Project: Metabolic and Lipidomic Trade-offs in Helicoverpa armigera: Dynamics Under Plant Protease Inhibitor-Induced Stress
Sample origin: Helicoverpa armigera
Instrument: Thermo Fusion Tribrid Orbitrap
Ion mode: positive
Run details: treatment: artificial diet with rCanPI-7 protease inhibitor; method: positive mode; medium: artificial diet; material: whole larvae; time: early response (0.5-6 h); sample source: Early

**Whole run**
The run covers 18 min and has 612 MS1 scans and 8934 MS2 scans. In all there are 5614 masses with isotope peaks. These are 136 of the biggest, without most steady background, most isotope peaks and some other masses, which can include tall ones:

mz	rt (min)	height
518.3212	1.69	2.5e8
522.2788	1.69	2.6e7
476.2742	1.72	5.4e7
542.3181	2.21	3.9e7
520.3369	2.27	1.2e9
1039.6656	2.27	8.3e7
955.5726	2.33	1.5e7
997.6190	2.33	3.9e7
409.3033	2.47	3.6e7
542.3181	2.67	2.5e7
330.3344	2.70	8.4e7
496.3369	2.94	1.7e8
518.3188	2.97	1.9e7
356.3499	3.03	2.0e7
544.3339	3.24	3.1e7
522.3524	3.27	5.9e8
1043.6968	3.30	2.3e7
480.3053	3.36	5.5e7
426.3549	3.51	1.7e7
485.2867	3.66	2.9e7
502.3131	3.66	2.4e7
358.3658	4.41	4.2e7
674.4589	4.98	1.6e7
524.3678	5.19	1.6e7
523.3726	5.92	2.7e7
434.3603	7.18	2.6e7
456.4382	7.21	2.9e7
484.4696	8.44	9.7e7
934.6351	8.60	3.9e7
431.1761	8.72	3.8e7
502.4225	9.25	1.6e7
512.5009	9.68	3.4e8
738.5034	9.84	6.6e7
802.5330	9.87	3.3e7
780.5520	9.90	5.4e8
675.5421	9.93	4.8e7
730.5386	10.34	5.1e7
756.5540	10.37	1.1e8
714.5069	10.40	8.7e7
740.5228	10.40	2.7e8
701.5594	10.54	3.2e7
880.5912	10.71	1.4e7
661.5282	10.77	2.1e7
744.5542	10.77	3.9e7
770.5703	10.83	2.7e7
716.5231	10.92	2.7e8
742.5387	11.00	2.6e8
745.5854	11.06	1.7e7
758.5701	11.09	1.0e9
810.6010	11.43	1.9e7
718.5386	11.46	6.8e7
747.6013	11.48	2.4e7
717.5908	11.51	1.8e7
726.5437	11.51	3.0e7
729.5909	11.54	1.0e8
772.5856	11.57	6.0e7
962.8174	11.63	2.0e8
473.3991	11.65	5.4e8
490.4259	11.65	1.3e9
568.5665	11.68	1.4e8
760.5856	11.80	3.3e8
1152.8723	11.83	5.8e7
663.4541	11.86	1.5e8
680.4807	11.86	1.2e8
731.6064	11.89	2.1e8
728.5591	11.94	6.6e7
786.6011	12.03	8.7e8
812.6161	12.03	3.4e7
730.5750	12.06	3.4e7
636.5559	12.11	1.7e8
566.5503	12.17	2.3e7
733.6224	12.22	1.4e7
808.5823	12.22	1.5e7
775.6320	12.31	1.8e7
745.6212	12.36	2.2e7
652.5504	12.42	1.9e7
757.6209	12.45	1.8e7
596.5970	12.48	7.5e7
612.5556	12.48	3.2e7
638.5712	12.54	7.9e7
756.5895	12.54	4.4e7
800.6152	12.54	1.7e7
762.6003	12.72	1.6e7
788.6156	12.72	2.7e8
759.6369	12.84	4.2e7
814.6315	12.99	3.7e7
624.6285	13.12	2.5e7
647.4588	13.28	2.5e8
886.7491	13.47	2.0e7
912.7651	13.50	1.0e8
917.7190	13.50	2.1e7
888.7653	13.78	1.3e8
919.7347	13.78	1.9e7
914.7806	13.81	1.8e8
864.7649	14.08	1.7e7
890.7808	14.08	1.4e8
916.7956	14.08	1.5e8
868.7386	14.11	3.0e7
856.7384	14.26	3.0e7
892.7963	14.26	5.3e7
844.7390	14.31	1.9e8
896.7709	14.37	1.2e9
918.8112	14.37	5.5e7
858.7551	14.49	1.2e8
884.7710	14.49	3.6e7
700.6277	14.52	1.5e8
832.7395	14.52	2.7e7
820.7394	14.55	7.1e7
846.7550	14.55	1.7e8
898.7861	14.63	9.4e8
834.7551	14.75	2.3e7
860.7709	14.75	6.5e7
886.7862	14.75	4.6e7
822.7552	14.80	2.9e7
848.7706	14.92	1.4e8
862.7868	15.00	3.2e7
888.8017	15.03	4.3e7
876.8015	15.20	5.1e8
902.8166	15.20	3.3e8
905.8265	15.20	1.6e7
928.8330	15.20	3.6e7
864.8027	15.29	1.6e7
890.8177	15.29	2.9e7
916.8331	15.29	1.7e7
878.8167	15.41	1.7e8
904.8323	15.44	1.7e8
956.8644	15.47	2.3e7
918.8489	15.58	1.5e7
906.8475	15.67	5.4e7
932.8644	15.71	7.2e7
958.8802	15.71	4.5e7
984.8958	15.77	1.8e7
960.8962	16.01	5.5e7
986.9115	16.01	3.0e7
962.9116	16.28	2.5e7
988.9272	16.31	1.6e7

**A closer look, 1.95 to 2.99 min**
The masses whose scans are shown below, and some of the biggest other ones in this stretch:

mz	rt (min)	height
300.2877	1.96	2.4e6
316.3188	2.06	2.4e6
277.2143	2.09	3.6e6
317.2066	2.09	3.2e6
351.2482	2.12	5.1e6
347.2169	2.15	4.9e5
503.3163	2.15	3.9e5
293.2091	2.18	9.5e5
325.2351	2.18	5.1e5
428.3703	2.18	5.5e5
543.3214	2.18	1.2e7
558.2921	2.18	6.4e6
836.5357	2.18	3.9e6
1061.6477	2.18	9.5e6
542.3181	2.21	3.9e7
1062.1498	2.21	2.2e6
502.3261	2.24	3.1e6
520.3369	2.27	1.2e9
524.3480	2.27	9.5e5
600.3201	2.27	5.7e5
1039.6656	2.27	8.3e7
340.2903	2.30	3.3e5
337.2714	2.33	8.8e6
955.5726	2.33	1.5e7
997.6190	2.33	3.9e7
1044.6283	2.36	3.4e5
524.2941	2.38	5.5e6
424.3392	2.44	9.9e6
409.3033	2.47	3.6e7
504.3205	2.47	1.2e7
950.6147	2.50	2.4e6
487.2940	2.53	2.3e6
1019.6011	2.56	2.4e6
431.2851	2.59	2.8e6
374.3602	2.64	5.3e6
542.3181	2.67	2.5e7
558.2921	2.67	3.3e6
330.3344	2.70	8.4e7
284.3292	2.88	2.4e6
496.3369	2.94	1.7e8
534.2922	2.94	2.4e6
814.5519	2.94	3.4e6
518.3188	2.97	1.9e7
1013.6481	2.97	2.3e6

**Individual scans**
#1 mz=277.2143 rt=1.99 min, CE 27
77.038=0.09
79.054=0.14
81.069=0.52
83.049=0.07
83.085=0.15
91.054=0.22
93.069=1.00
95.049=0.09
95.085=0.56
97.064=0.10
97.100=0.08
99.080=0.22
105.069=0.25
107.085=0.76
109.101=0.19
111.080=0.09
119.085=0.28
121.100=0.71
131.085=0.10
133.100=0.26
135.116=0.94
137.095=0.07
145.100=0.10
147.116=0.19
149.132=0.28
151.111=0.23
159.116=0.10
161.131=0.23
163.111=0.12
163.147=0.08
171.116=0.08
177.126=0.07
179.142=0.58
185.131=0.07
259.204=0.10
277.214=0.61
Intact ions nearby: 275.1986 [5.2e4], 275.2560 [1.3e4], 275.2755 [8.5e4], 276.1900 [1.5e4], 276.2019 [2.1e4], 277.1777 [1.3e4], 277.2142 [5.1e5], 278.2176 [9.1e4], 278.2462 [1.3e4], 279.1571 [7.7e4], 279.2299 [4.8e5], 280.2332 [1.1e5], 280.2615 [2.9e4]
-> Composition C18H29O2+; not identified further.
Annotated peaks: 77.038 C6H5+ | 79.054 C6H7+ | 81.069 C6H9+ | 83.049 C5H7O+ | 83.085 C6H11+ | 91.054 C7H7+ | 93.069 C7H9+ | 95.049 C6H7O+ | 95.085 C7H11+ | 97.064 C6H9O+ | 97.100 C7H13+ | 99.080 C6H11O+ | 105.069 C8H9+ | 107.085 C8H11+ | 109.101 C8H13+ | 111.080 C7H11O+ | 119.085 C9H11+ | 121.100 C9H13+ | 131.085 C10H11+ | 133.100 C10H13+ | 135.116 C10H15+ | 137.095 C9H13O+ | 145.100 C11H13+ | 147.116 C11H15+ | 149.132 C11H17+ | 151.111 C10H15O+ | 159.116 C12H15+ | 161.131 C12H17+ | 163.111 C11H15O+ | 163.147 C12H19+ | 177.126 C12H17O+ | 179.142 C12H19O+ (loss of C6H10O) | 259.204 C18H27O+ (loss of H2O) | 277.214 C18H29O2+ (precursor)

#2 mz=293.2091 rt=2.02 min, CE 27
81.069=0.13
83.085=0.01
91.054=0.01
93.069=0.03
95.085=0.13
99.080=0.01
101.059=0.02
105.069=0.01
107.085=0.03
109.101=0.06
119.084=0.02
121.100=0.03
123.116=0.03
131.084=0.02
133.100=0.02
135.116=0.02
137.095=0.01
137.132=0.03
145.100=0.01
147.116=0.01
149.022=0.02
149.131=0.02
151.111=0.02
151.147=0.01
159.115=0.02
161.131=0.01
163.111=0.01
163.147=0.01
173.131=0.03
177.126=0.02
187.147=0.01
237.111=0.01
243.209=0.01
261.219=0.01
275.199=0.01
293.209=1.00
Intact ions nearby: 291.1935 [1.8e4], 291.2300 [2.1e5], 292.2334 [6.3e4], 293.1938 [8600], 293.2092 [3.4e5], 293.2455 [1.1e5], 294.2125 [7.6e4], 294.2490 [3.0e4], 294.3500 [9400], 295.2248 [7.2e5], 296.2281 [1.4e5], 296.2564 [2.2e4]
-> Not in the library, but it fragments like FA 18:3 offset by +13.9793 = +O -H2. Formula C18H28O3, [M+H]+. The scaffold is a hypothesis.
Annotated peaks: 81.069 C6H9+ | 83.085 C6H11+ | 91.054 C7H7+ | 93.069 C7H9+ | 95.085 C7H11+ | 105.069 C8H9+ | 107.085 C8H11+ | 109.101 C8H13+ | 119.084 C9H11+ | 121.100 C9H13+ | 123.116 C9H15+ | 131.084 C10H11+ | 133.100 C10H13+ | 135.116 C10H15+ | 137.095 C9H13O+ | 137.132 C10H17+ | 145.100 C11H13+ | 147.116 C11H15+ | 149.131 C11H17+ | 151.111 C10H15O+ | 151.147 C11H19+ | 159.115 C12H15+ | 161.131 C12H17+ | 163.111 C11H15O+ | 163.147 C12H19+ | 173.131 C13H17+ | 177.126 C12H17O+ | 187.147 C14H19+ | 275.199 C18H27O2+ (loss of H2O) | 293.209 C18H29O3+ (precursor)

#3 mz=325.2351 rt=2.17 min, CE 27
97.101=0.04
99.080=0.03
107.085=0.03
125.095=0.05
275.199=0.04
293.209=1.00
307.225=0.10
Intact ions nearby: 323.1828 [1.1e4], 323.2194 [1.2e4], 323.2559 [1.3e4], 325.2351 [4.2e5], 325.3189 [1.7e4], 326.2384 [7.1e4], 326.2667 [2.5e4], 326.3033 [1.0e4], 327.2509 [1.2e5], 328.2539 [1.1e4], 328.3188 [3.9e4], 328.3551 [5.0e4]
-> A weak lead: FA 18:3;O2 methyl ester, C19H32O4, [M+H]+.
Annotated peaks: 125.095 C8H13O+ | 275.199 C18H27O2+ | 293.209 C18H29O3+ (loss of CH4O) | 307.225 C19H31O3+ (loss of H2O)

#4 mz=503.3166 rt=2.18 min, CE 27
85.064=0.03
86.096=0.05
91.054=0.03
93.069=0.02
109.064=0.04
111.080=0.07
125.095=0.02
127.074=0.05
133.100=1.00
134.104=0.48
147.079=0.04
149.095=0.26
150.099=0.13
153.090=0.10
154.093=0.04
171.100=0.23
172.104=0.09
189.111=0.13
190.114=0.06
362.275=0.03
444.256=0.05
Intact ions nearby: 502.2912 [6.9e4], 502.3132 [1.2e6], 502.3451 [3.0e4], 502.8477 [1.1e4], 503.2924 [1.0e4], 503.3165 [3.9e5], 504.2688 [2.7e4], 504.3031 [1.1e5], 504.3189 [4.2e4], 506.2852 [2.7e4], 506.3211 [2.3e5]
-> [M+NH4]+ of C29H40O6, probably CCCc1ccc(C2OC(C(O)CO)C3OC(c4ccc(CCC)cc4)OC(CCC)C3O2)cc1. Class: Benzene and substituted derivatives. The selected precursor is its M+1 isotope peak.

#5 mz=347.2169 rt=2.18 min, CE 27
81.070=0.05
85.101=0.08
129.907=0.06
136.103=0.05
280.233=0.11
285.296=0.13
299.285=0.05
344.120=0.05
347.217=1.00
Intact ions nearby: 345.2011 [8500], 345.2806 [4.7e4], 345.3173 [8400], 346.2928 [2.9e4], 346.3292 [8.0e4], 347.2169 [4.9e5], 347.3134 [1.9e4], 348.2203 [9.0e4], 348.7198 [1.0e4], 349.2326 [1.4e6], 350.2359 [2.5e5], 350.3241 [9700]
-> Elutes with scan 3, and together they fit one molecule, C19H32O4, as [M+H]+ there and [M+Na]+ here. So this ion is probably C19H32NaO4+.

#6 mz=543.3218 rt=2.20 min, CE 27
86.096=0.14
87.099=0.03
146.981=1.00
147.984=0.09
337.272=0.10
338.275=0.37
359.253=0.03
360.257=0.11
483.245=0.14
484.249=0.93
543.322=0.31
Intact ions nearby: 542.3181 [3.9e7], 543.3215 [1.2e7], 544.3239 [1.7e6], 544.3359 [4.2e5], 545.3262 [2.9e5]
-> Probably LPC 18:2, C26H50NO7P, as [M+Na]+. The selected precursor is its M+1 isotope peak.

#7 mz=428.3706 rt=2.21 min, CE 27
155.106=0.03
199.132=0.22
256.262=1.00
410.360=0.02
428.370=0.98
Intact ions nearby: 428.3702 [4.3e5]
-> Candidate ion formulas, none certain: C25H50NO4+ 0.81. The first would be C25H49NO4 as [M+H]+. Under C25H50NO4+: assigned product ions: 256.262 C16H34NO+, 199.132 C11H19O3+.

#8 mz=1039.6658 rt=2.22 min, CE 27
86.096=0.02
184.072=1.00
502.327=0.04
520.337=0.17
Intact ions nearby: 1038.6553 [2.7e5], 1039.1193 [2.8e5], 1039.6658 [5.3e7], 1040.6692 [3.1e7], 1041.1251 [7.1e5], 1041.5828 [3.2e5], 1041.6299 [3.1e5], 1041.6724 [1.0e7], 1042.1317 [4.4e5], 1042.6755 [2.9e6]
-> Ion formula probably C52H101N2O14P2+. Class: Glycerophospholipids.
Annotated peaks: 184.072 C5H15NO4P+

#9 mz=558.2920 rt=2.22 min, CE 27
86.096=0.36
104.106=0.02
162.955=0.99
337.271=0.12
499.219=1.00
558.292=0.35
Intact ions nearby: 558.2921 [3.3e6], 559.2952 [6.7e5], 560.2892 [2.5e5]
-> C26H50KNO7P+; most likely C26H50NO7P as [M+K]+. No structure assigned.
Annotated peaks: 86.096 C5H12N+ | 162.955 C2H5KO4P+ | 337.271 C21H37O3+ | 499.219 C23H41KO7P+ (loss of C3H9N) | 558.292 C26H50KNO7P+ (precursor)

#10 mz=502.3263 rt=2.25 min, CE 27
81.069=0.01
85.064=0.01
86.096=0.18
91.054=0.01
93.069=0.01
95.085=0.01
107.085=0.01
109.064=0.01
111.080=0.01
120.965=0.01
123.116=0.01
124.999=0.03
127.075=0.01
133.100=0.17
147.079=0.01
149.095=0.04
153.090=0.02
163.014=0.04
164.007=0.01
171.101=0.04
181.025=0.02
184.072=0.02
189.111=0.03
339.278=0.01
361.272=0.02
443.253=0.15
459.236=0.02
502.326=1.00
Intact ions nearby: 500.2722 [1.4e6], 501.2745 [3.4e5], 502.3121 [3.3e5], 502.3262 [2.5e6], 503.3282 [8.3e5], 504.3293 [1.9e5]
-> A weak lead: LPC 18:2, C26H50NO7P, [M+H-H2O]+.
Annotated peaks: 81.069 C6H9+ | 86.096 C5H12N+ | 95.085 C7H11+ | 111.080 C7H11O+ | 124.999 C2H6O4P+ | 127.075 C7H11O2+ | 133.100 C10H13+ | 149.095 C10H13O+ | 153.090 C9H13O2+ | 163.014 C5H8O4P+ | 171.101 C9H15O3+ | 181.025 C5H10O5P+ | 184.072 C5H15NO4P+ | 361.272 C23H37O3+ | 443.253 C23H40O6P+ (loss of C3H9N) | 502.326 C26H49NO6P+ (precursor)

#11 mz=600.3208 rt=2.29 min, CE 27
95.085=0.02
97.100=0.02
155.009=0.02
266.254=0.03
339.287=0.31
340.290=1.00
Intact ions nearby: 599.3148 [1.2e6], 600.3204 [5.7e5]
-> Composition C27H52O12P+; not identified further. The selected precursor is its M+1 isotope peak.

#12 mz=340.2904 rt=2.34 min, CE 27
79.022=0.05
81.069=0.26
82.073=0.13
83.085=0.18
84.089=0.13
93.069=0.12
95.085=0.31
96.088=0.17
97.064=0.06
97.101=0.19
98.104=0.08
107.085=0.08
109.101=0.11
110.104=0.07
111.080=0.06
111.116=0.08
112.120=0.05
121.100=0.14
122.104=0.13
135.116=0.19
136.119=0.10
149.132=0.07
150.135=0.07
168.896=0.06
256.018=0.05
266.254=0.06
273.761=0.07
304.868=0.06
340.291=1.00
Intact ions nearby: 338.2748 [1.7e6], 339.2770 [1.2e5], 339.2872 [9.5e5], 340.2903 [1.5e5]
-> Fragments with one fitting formula: 135.116 C10H15+, 121.100 C9H13+, 111.116 C8H15+, 109.101 C8H13+, 107.085 C8H11+, 97.101 C7H13+, 95.085 C7H11+, 93.069 C7H9+, 83.085 C6H11+, 81.069 C6H9+.

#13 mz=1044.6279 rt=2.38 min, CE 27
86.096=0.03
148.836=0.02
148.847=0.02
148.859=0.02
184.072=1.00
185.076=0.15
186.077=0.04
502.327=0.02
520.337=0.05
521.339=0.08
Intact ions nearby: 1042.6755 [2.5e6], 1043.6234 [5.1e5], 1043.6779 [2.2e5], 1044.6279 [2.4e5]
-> Ion formula probably C52H97NNaO14P2+. Another ion of the same compound would help confirm this.

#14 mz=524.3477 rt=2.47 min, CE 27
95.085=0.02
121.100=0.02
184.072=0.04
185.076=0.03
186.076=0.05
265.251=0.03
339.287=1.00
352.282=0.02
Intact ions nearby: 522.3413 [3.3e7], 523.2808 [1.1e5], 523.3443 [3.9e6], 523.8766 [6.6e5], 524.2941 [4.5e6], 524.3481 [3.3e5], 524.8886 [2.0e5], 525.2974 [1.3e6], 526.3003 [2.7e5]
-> Candidate ion formulas, none certain: C31H46N3O4+ 0.12. The spectrum may be mixed.

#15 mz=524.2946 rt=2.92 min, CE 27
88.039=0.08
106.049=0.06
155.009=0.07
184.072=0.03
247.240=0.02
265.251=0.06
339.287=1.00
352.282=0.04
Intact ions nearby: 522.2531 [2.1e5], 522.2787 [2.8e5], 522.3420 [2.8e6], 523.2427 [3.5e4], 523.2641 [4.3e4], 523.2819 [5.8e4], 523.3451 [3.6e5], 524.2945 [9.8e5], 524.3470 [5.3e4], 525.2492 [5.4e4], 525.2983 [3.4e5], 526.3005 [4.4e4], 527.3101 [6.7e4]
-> Composition C24H47NO9P+; not identified further. Class: Glycerophospholipids.
Annotated peaks: 88.039 C3H6NO2+ | 106.049 C3H8NO3+ | 155.009 C3H8O5P+ | 265.251 C18H33O+ | 339.287 C21H39O3+

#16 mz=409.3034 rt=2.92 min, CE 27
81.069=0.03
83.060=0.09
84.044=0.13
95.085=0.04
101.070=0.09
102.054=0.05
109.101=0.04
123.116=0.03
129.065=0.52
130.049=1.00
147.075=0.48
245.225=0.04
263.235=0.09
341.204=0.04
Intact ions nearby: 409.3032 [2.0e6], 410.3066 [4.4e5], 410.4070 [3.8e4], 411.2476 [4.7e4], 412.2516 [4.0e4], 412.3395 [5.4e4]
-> C23H41N2O4+; most likely C23H40N2O4 as [M+H]+. No structure assigned.
Annotated peaks: 83.060 C4H7N2+ | 84.044 C4H6NO+ | 95.085 C7H11+ | 101.070 C4H9N2O+ | 102.054 C4H8NO2+ | 129.065 C5H9N2O2+ | 130.049 C5H8NO3+ | 147.075 C5H11N2O3+ | 263.235 C18H31O+

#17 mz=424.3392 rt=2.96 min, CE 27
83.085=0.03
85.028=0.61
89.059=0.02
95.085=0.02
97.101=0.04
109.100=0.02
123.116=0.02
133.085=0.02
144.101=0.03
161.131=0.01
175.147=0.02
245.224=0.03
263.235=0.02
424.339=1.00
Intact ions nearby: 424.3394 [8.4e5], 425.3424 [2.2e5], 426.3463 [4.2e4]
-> Composition C25H46NO4+; not identified further. Class: Fatty Acyls.
Annotated peaks: 83.085 C6H11+ | 85.028 C4H5O2+ | 97.101 C7H13+ | 144.101 C7H14NO2+ | 245.224 C18H29+ | 424.339 C25H46NO4+ (precursor)

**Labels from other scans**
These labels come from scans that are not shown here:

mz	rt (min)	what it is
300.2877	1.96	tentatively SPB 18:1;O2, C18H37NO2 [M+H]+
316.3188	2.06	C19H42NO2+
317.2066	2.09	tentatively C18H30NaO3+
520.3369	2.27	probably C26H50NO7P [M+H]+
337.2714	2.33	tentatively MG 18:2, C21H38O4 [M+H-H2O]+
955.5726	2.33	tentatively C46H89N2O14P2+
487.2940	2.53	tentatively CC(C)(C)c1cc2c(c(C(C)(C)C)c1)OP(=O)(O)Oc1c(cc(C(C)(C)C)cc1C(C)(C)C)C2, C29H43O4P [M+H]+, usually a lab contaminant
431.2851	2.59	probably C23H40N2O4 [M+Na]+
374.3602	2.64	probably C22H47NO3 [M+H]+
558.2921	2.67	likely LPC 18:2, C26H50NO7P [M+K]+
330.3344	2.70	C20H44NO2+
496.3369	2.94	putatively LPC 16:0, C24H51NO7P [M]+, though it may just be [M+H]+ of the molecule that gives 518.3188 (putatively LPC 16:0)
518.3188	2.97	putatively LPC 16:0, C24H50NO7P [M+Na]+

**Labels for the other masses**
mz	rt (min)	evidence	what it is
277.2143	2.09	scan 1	C18H29O2+
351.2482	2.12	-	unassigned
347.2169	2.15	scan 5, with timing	probably [M+Na]+ of the molecule that gives 325.2351 (tentatively FA 18:3;O2 methyl ester)
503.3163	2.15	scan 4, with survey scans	probably an isotope peak of 502.3131
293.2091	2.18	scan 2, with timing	C18H29O3+, probably an in-source fragment of the molecule that gives 325.2351 (tentatively FA 18:3;O2 methyl ester)
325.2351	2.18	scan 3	tentatively FA 18:3;O2 methyl ester, C19H32O4 [M+H]+
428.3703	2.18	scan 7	unassigned
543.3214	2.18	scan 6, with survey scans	probably an isotope peak of 542.3181
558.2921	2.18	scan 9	probably C26H50NO7P [M+K]+
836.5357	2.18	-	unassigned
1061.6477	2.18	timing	probably [2M+Na]+ of the molecule that gives 502.3261 (tentatively LPC 18:2)
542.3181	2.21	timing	probably [M+Na]+ of the molecule that gives 558.2921 (C26H50NO7P)
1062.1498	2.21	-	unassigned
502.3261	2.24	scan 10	tentatively LPC 18:2, C26H50NO7P [M+H-H2O]+
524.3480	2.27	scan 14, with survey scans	probably an isotope peak of 520.3369
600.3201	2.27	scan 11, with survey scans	probably an isotope peak of 599.3152
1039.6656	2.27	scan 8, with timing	probably [2M+H]+ of the molecule that gives 520.3369 (C26H50NO7P)
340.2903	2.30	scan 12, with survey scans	probably an isotope peak of 339.2870
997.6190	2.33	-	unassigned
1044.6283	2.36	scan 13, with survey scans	probably an isotope peak of 1043.6240, and not the ion that its scan alone suggests
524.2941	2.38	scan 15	C24H47NO9P+
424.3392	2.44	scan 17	C25H46NO4+
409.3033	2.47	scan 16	probably C23H40N2O4 [M+H]+
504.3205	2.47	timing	probably [M+NH4]+ of the molecule that gives 487.2940 (C29H43O4P), usually a lab contaminant
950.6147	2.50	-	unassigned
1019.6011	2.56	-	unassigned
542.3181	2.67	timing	probably [M+Na]+ of the molecule that gives 558.2921 (likely LPC 18:2)
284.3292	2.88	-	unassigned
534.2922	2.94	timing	probably [M+K]+ of the molecule that gives 518.3188 (putatively LPC 16:0)
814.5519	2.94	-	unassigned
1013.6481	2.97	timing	probably [2M+Na]+ of the molecule that gives 518.3188 (putatively LPC 16:0)

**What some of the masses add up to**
- At 2.18 min, 3 masses probably come from one molecule, tentatively FA 18:3;O2 methyl ester (C19H32O4): 325.2351 [M+H]+, 347.2169 [M+Na]+ and 293.2091 fragment.
- At 2.18 min, 2 masses probably come from one molecule, C26H50NO7P: 558.2921 [M+K]+ and 542.3181 [M+Na]+.
- At 2.24 min, 2 masses probably come from one molecule, tentatively LPC 18:2 (C26H50NO7P): 502.3261 [M+H-H2O]+ and 1061.6477 [2M+Na]+.
- At 2.27 min, 2 masses probably come from one molecule, C26H50NO7P: 520.3369 [M+H]+ and 1039.6656 [2M+H]+.
- At 2.53 min, 2 masses probably come from one molecule, tentatively CC(C)(C)c1cc2c(c(C(C)(C)C)c1)OP(=O)(O)Oc1c(cc(C(C)(C)C)cc1C(C)(C)C)C2 (C29H43O4P), usually a lab contaminant: 487.2940 [M+H]+ and 504.3205 [M+NH4]+.
- At 2.67 min, 2 masses probably come from one molecule, likely LPC 18:2 (C26H50NO7P): 558.2921 [M+K]+ and 542.3181 [M+Na]+.
- At 2.97 min, 3 masses probably come from one molecule, putatively LPC 16:0 (C24H50NO7P): 518.3188 [M+Na]+, 534.2922 [M+K]+ and 1013.6481 [2M+Na]+.